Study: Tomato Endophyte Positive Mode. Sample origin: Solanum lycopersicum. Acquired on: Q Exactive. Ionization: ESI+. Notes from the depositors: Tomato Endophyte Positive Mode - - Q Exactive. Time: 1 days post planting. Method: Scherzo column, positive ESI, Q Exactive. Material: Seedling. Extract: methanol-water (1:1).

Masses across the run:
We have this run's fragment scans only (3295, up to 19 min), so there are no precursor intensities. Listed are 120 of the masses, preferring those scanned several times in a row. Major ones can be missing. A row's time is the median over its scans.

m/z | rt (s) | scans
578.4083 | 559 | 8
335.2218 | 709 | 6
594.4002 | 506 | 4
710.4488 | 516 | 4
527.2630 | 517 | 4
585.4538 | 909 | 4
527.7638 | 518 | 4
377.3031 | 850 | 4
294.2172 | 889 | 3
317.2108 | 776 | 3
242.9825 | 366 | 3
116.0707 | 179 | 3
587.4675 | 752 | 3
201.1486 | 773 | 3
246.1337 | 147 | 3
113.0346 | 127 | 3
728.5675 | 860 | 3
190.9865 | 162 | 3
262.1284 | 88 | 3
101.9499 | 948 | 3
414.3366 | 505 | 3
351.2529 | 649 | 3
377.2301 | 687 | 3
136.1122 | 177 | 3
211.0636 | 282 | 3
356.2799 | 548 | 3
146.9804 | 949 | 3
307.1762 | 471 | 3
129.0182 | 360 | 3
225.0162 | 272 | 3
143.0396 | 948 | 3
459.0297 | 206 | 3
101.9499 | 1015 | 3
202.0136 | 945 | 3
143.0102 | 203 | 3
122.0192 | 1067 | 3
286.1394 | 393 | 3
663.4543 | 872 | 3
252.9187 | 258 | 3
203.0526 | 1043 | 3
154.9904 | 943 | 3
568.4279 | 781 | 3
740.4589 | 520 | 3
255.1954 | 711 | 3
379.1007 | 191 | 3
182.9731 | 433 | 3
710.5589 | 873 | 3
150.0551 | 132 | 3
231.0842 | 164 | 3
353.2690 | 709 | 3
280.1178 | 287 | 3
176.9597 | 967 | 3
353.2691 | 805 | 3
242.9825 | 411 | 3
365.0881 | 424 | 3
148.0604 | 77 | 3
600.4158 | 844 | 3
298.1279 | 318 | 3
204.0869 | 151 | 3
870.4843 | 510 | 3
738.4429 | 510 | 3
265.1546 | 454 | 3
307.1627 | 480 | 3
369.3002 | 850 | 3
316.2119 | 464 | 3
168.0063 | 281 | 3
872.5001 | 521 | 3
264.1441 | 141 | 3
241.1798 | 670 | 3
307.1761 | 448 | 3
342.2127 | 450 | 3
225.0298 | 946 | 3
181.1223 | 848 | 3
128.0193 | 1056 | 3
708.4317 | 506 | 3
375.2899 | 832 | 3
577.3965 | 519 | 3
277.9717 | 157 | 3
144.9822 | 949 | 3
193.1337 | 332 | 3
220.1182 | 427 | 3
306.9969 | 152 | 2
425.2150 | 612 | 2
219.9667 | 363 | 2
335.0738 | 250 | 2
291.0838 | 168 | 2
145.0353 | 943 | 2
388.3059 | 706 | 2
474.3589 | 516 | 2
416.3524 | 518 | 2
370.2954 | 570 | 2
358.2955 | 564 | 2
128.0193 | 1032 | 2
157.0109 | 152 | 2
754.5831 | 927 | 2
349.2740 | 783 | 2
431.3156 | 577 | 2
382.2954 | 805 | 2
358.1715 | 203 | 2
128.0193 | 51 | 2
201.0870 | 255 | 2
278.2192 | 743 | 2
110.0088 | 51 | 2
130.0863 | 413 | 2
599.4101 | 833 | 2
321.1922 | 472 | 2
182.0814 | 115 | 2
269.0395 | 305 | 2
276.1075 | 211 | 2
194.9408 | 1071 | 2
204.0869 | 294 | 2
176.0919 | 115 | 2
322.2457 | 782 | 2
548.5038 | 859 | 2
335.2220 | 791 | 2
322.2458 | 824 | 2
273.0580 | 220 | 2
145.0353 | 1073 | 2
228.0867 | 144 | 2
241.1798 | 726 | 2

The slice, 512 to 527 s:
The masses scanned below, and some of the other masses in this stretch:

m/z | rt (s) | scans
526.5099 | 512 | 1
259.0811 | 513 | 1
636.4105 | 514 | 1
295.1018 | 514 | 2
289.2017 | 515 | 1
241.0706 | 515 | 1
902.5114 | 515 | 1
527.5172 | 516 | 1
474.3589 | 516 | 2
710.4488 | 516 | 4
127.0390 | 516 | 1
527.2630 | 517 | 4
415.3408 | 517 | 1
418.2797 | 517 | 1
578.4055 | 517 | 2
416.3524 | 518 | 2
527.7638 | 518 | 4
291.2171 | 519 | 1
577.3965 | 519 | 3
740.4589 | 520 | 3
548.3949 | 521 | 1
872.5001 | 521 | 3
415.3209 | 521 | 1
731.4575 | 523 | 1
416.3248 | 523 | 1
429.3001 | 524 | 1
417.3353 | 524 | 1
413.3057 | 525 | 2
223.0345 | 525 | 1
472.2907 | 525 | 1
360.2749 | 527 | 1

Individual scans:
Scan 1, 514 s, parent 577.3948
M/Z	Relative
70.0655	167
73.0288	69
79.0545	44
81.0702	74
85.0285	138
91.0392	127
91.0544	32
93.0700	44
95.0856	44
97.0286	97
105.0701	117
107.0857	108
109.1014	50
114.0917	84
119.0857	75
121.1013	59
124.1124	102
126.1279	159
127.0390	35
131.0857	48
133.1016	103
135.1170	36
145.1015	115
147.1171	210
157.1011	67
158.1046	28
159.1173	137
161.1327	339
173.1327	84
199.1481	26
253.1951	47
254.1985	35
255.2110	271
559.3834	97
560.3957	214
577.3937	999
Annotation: C33H54NO7+; most likely C33H53NO7 as [M+H]+. No structure assigned. (p = 0.81) Class: Steroids and steroid derivatives. What was isolated is the M+1 isotope of that ion.

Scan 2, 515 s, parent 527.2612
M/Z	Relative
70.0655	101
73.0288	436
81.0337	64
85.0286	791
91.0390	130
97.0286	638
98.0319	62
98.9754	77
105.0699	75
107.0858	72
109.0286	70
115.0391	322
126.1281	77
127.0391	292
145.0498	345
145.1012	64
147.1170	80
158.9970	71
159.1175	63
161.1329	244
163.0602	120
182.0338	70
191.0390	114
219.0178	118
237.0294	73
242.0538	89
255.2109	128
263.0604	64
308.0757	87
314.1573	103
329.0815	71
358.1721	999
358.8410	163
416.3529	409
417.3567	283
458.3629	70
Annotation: By mass alone: 161.1329 C12H17+, 159.1175 C12H15+, 147.1170 C11H15+, 145.1012 C11H13+, 127.0391 C6H7O3+, 126.1281 C8H16N+, 115.0391 C5H7O3+, 109.0286 C6H5O2+, 107.0858 C8H11+, 105.0699 C8H9+, 97.0286 C5H5O2+, 91.0390 C3H7O3+, 85.0286 C4H5O2+, 81.0337 C5H5O+, 73.0288 C3H5O2+, 70.0655 C4H8N+. No formula scored well. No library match.

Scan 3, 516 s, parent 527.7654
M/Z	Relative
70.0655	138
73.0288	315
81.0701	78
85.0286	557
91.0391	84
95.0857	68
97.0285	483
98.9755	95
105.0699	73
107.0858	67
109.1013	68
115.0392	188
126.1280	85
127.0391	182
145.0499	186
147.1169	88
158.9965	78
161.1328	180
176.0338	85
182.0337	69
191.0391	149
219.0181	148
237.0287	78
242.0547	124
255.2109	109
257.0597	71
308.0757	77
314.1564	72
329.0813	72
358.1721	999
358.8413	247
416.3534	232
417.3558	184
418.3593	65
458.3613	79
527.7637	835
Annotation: By mass alone: 161.1328 C12H17+, 147.1169 C11H15+, 127.0391 C6H7O3+, 126.1280 C8H16N+, 115.0392 C5H7O3+, 109.1013 C8H13+, 107.0858 C8H11+, 105.0699 C8H9+, 97.0285 C5H5O2+, 95.0857 C7H11+, 91.0391 C3H7O3+, 85.0286 C4H5O2+, 81.0701 C6H9+, 73.0288 C3H5O2+, 70.0655 C4H8N+. No formula scored well. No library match.

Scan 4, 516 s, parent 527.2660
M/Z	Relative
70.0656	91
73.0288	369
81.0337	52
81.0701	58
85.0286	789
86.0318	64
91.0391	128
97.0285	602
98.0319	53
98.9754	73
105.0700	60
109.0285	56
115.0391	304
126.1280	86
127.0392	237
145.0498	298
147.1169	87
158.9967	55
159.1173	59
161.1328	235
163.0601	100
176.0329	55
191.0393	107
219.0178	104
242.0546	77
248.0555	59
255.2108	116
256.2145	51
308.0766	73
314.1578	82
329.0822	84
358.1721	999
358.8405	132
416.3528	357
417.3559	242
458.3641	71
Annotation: By mass alone: 161.1328 C12H17+, 159.1173 C12H15+, 147.1169 C11H15+, 127.0392 C6H7O3+, 126.1280 C8H16N+, 115.0391 C5H7O3+, 109.0285 C6H5O2+, 105.0700 C8H9+, 97.0285 C5H5O2+, 91.0391 C3H7O3+, 85.0286 C4H5O2+, 81.0701 C6H9+, 81.0337 C5H5O+, 73.0288 C3H5O2+, 70.0656 C4H8N+. No formula scored well. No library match.

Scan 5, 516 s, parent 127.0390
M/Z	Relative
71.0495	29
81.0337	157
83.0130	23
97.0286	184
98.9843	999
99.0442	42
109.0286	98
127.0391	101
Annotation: Ion formula C6H7O3+; adduct and structure open. Possibly formed in the source. Some main peaks are unassigned, so the spectrum may be mixed.

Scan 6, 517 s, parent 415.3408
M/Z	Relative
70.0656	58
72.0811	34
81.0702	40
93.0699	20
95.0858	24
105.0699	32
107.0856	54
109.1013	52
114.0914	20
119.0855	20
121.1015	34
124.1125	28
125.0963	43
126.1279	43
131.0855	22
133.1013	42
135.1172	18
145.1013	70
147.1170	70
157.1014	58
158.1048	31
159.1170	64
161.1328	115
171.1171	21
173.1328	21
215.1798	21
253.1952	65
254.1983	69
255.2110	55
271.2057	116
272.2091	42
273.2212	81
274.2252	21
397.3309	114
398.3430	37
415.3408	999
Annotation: [M+H]+ of C27H43NO2; best candidate, uncertain: Solasodine, CC1CCC2(NC1)OC1CC3C4CC=C5CC(O)CCC5(C)C4CCC3(C)C1C2C. What was isolated is the M+1 isotope of that ion. (p = 0.54)

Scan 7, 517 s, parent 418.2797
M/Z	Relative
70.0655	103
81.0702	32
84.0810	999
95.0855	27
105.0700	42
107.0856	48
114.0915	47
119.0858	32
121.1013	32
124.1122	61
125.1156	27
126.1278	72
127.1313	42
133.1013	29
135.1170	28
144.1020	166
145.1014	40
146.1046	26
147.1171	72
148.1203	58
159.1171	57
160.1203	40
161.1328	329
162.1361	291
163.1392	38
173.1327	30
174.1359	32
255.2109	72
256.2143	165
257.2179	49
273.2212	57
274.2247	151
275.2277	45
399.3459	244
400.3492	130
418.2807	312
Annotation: By mass alone: 161.1328 C12H17+, 159.1171 C12H15+, 147.1171 C11H15+, 144.1020 C7H14NO2+, 126.1278 C8H16N+, 124.1122 C8H14N+, 84.0810 C5H10N+, 70.0655 C4H8N+. No formula scored well. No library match.

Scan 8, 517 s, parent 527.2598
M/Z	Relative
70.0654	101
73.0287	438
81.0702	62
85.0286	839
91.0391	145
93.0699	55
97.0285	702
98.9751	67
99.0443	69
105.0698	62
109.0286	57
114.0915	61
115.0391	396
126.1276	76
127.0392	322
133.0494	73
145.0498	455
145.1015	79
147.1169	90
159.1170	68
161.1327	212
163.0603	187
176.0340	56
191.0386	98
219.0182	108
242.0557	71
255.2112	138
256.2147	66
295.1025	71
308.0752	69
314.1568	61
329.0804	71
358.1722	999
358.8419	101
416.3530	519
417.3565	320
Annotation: By mass alone: 161.1327 C12H17+, 159.1170 C12H15+, 147.1169 C11H15+, 145.1015 C11H13+, 127.0392 C6H7O3+, 126.1276 C8H16N+, 115.0391 C5H7O3+, 114.0915 C6H12NO+, 109.0286 C6H5O2+, 105.0698 C8H9+, 99.0443 C5H7O2+, 97.0285 C5H5O2+, 93.0699 C7H9+, 91.0391 C3H7O3+, 85.0286 C4H5O2+, 81.0702 C6H9+, 73.0287 C3H5O2+, 70.0654 C4H8N+. Tentative formulas, best first: C25H39N2O10+, score 0.15. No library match.

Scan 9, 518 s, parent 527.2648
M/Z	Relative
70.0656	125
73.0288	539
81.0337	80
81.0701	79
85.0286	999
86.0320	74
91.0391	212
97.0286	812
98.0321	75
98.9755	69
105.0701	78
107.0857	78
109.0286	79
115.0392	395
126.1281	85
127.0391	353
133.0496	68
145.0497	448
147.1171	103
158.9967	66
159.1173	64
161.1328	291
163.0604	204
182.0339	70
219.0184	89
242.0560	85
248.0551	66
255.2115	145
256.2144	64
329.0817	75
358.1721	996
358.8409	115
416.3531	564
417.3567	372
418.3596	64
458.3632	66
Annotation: By mass alone: 161.1328 C12H17+, 159.1173 C12H15+, 147.1171 C11H15+, 127.0391 C6H7O3+, 126.1281 C8H16N+, 115.0392 C5H7O3+, 109.0286 C6H5O2+, 107.0857 C8H11+, 105.0701 C8H9+, 97.0286 C5H5O2+, 91.0391 C3H7O3+, 85.0286 C4H5O2+, 81.0701 C6H9+, 81.0337 C5H5O+, 73.0288 C3H5O2+, 70.0656 C4H8N+. No formula scored well. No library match.

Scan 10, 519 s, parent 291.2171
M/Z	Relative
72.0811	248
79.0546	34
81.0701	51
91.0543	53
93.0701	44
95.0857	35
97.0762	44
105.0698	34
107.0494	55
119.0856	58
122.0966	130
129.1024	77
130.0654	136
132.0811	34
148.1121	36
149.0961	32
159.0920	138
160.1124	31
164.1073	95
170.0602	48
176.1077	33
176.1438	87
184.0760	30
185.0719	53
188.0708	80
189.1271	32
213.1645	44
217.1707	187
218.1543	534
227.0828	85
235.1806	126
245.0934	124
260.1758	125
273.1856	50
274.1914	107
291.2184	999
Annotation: Neutral losses: NH3 to 274.1914, CH5N to 260.1758. Tentative formulas, best first: C16H27N4O+, score 0.83. Top candidate: [M+H]+ of C16H26N4O. Assuming C16H27N4O+: peaks explained: 274.1914 C16H24N3O+, 260.1758 C15H22N3O+, 235.1806 C14H23N2O+, 218.1543 C14H20NO+, 217.1707 C14H21N2+, 189.1271 C13H17O+, 176.1438 C12H18N+, 176.1077 C11H14NO+, 164.1073 C10H14NO+, 160.1124 C11H14N+, 159.0920 C10H11N2+, 149.0961 C10H13O+, 148.1121 C10H14N+, 132.0811 C9H10N+, 130.0654 C9H8N+, 129.1024 C6H13N2O+, 122.0966 C8H12N+, 119.0856 C9H11+, 107.0494 C7H7O+, 105.0698 C8H9+, 97.0762 C5H9N2+, 95.0857 C7H11+, 93.0701 C7H9+, 91.0543 C7H7+, 81.0701 C6H9+, 79.0546 C6H7+, 72.0811 C4H10N+. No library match.

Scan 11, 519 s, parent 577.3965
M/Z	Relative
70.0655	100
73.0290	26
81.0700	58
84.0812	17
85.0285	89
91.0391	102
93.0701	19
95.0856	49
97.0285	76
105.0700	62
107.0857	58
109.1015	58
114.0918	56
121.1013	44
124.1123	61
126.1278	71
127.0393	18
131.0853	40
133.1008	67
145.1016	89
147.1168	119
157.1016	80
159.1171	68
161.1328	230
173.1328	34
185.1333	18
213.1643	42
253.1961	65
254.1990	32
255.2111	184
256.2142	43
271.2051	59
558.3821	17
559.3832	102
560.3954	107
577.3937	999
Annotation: By mass alone: 173.1328 C13H17+, 161.1328 C12H17+, 159.1171 C12H15+, 157.1016 C12H13+, 147.1168 C11H15+, 145.1016 C11H13+, 133.1008 C10H13+, 131.0853 C10H11+, 127.0393 C6H7O3+, 126.1278 C8H16N+, 124.1123 C8H14N+, 121.1013 C9H13+, 114.0918 C6H12NO+, 109.1015 C8H13+, 107.0857 C8H11+, 105.0700 C8H9+, 97.0285 C5H5O2+, 95.0856 C7H11+, 93.0701 C7H9+, 91.0391 C3H7O3+, 85.0285 C4H5O2+, 84.0812 C5H10N+, 81.0700 C6H9+, 73.0290 C3H5O2+, 70.0655 C4H8N+. Tentative formulas, best first: C31H53N4O6+, score 0.38. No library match.

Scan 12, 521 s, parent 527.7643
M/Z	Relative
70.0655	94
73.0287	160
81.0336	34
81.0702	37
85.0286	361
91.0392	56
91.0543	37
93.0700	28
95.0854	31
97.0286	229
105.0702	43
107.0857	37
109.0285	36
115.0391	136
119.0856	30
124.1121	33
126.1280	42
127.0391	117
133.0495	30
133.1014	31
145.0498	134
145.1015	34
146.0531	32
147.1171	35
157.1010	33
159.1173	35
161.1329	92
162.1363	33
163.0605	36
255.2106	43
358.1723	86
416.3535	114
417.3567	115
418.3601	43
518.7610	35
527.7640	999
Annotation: By mass alone: 161.1329 C12H17+, 159.1173 C12H15+, 157.1010 C12H13+, 147.1171 C11H15+, 145.1015 C11H13+, 133.1014 C10H13+, 127.0391 C6H7O3+, 126.1280 C8H16N+, 124.1121 C8H14N+, 119.0856 C9H11+, 115.0391 C5H7O3+, 109.0285 C6H5O2+, 107.0857 C8H11+, 105.0702 C8H9+, 97.0286 C5H5O2+, 95.0854 C7H11+, 93.0700 C7H9+, 91.0543 C7H7+, 91.0392 C3H7O3+, 85.0286 C4H5O2+, 81.0702 C6H9+, 81.0336 C5H5O+, 73.0287 C3H5O2+, 70.0655 C4H8N+. No formula scored well. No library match.

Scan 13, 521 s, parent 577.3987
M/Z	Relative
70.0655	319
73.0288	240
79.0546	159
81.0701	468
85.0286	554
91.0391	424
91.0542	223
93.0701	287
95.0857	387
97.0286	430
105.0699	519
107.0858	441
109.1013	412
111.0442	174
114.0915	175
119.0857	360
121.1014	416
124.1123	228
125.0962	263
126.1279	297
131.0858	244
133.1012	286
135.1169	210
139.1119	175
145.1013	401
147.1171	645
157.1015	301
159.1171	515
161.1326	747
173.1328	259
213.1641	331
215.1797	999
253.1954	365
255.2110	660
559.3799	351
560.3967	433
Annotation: By mass alone: 173.1328 C13H17+, 161.1326 C12H17+, 159.1171 C12H15+, 157.1015 C12H13+, 147.1171 C11H15+, 145.1013 C11H13+, 139.1119 C9H15O+, 135.1169 C10H15+, 133.1012 C10H13+, 131.0858 C10H11+, 126.1279 C8H16N+, 125.0962 C8H13O+, 124.1123 C8H14N+, 121.1014 C9H13+, 119.0857 C9H11+, 114.0915 C6H12NO+, 111.0442 C6H7O2+, 109.1013 C8H13+, 107.0858 C8H11+, 105.0699 C8H9+, 97.0286 C5H5O2+, 95.0857 C7H11+, 93.0701 C7H9+, 91.0542 C7H7+, 91.0391 C3H7O3+, 85.0286 C4H5O2+, 81.0701 C6H9+, 79.0546 C6H7+, 73.0288 C3H5O2+, 70.0655 C4H8N+. No formula scored well. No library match.

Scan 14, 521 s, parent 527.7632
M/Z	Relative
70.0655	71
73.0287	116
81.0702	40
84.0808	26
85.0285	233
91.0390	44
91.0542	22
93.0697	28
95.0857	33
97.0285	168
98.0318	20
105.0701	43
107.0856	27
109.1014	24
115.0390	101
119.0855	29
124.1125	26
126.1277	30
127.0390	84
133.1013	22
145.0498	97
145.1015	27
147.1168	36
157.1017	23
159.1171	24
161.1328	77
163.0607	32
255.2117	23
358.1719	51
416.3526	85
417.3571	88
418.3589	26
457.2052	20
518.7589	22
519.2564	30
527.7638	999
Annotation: By mass alone: 161.1328 C12H17+, 159.1171 C12H15+, 157.1017 C12H13+, 147.1168 C11H15+, 145.1015 C11H13+, 133.1013 C10H13+, 127.0390 C6H7O3+, 126.1277 C8H16N+, 124.1125 C8H14N+, 119.0855 C9H11+, 115.0390 C5H7O3+, 109.1014 C8H13+, 107.0856 C8H11+, 105.0701 C8H9+, 97.0285 C5H5O2+, 95.0857 C7H11+, 93.0697 C7H9+, 91.0542 C7H7+, 91.0390 C3H7O3+, 85.0285 C4H5O2+, 84.0808 C5H10N+, 81.0702 C6H9+, 73.0287 C3H5O2+, 70.0655 C4H8N+. No formula scored well. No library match.

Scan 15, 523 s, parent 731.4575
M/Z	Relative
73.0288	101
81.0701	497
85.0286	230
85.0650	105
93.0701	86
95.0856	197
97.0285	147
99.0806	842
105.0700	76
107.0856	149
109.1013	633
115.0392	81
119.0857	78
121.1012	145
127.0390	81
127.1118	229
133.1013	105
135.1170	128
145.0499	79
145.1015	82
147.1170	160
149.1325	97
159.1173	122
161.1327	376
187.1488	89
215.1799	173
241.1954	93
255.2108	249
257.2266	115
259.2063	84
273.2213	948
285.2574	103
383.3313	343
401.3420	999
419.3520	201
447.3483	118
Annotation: C38H67O13+; most likely C38H66O13 as [M+H]+. No structure assigned. (p = 0.98).
Assigned peaks:
  73.0288: C3H5O2+
  81.0701: C6H9+
  85.0286: C4H5O2+
  85.0650: C5H9O+
  93.0701: C7H9+
  95.0856: C7H11+
  97.0285: C5H5O2+
  99.0806: C6H11O+
  105.0700: C8H9+
  107.0856: C8H11+
  109.1013: C8H13+
  115.0392: C5H7O3+
  119.0857: C9H11+
  121.1012: C9H13+
  127.0390: C6H7O3+
  127.1118: C8H15O+
  133.1013: C10H13+
  135.1170: C10H15+
  145.0499: C6H9O4+
  145.1015: C11H13+
  147.1170: C11H15+
  149.1325: C11H17+
  159.1173: C12H15+
  161.1327: C12H17+
  187.1488: C14H19+
  215.1799: C16H23+
  241.1954: C18H25+
  255.2108: C19H27+
  257.2266: C19H29+
  259.2063: C18H27O+
  273.2213: C19H29O+
  285.2574: C21H33+
  383.3313: C27H43O+
  401.3420: C27H45O2+
  419.3520: C27H47O3+
  447.3483: C28H47O4+

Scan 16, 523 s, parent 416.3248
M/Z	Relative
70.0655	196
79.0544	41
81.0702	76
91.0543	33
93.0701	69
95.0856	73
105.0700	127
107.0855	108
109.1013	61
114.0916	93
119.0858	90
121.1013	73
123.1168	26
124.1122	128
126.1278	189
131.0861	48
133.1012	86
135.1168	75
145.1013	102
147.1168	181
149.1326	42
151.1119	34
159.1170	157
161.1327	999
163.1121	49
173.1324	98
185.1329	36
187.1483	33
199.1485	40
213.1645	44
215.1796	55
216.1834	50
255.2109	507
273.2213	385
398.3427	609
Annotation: By mass alone: 173.1324 C13H17+, 161.1327 C12H17+, 159.1170 C12H15+, 147.1168 C11H15+, 145.1013 C11H13+, 135.1168 C10H15+, 133.1012 C10H13+, 126.1278 C8H16N+, 124.1122 C8H14N+, 121.1013 C9H13+, 119.0858 C9H11+, 114.0916 C6H12NO+, 109.1013 C8H13+, 107.0855 C8H11+, 105.0700 C8H9+, 95.0856 C7H11+, 93.0701 C7H9+, 81.0702 C6H9+, 70.0655 C4H8N+. No formula scored well. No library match.

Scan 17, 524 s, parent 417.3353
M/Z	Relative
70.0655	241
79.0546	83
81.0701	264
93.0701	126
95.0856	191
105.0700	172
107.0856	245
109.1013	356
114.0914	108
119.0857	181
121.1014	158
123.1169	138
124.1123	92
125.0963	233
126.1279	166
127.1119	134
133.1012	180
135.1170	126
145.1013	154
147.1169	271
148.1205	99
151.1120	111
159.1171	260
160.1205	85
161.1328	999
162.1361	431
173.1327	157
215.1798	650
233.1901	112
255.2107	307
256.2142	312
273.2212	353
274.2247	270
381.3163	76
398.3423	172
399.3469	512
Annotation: By mass alone: 173.1327 C13H17+, 161.1328 C12H17+, 159.1171 C12H15+, 151.1120 C10H15O+, 147.1169 C11H15+, 145.1013 C11H13+, 135.1170 C10H15+, 133.1012 C10H13+, 127.1119 C8H15O+, 126.1279 C8H16N+, 125.0963 C8H13O+, 124.1123 C8H14N+, 123.1169 C9H15+, 121.1014 C9H13+, 119.0857 C9H11+, 114.0914 C6H12NO+, 109.1013 C8H13+, 107.0856 C8H11+, 105.0700 C8H9+, 95.0856 C7H11+, 93.0701 C7H9+, 81.0701 C6H9+, 79.0546 C6H7+, 70.0655 C4H8N+. No formula scored well. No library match.

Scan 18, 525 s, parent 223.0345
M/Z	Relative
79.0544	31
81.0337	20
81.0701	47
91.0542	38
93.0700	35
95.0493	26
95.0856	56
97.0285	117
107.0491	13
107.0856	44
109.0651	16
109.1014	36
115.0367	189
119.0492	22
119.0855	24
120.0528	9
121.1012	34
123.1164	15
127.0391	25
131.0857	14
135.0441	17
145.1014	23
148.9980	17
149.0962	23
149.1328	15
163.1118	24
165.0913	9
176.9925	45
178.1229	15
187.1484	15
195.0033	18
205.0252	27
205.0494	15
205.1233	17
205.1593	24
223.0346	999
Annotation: Ion formula probably C5H13NaO6P+. This scan alone may not settle the call.

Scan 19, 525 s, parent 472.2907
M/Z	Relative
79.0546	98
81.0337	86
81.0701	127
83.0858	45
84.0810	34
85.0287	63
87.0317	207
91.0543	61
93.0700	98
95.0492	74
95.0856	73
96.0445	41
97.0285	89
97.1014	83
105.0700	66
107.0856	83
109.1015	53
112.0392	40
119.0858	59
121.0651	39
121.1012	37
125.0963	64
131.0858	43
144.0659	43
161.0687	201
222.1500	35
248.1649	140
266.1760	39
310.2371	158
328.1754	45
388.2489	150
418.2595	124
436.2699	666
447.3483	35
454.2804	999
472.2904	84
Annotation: Ion formula C24H42NO8+; adduct and structure open. (p = 0.99).
Assigned peaks:
  79.0546: C6H7+
  81.0337: C5H5O+
  81.0701: C6H9+
  83.0858: C6H11+
  85.0287: C4H5O2+
  91.0543: C7H7+
  93.0700: C7H9+
  95.0492: C6H7O+
  95.0856: C7H11+
  96.0445: C5H6NO+
  97.0285: C5H5O2+
  97.1014: C7H13+
  105.0700: C8H9+
  107.0856: C8H11+
  109.1015: C8H13+
  119.0858: C9H11+
  125.0963: C8H13O+
  131.0858: C10H11+
  144.0659: C6H10NO3+
  248.1649: C15H22NO2+
  310.2371: C18H32NO3+
  328.1754: C16H26NO6+
  388.2489: C23H34NO4+
  418.2595: C24H36NO5+ (3 H2O lost)
  436.2699: C24H38NO6+ (2 H2O lost)
  454.2804: C24H40NO7+ (H2O lost)
  472.2904: C24H42NO8+ precursor

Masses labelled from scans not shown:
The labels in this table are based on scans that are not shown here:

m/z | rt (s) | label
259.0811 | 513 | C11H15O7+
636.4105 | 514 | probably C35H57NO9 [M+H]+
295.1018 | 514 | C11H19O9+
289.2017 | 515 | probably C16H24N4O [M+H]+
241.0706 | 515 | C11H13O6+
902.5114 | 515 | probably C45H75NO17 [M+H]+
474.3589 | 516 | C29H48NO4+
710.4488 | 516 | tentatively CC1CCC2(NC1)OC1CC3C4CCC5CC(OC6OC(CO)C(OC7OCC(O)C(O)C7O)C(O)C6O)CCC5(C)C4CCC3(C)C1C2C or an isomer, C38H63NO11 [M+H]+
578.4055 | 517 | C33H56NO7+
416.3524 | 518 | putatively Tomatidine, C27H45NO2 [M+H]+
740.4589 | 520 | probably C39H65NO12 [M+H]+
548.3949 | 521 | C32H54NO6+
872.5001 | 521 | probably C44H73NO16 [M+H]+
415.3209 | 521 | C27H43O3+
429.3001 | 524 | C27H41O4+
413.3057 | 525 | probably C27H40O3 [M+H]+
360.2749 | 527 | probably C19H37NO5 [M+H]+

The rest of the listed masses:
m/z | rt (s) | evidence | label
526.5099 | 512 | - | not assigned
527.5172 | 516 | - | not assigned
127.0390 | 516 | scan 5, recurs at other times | probably C6H7O3+ (the spectrum may be mixed) (perhaps background, or a peak's tail)
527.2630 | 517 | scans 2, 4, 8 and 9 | not assigned
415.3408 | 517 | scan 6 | perhaps an isotope peak of C27H44NO2+
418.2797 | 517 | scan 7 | not assigned
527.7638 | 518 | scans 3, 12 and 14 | not assigned
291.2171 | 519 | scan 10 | not assigned
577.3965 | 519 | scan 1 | perhaps an isotope peak of C33H54NO7+
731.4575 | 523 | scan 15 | probably C38H66O13 [M+H]+
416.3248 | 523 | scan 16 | not assigned
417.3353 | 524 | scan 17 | not assigned
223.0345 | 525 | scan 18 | tentatively C5H13NaO6P+
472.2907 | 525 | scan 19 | C24H42NO8+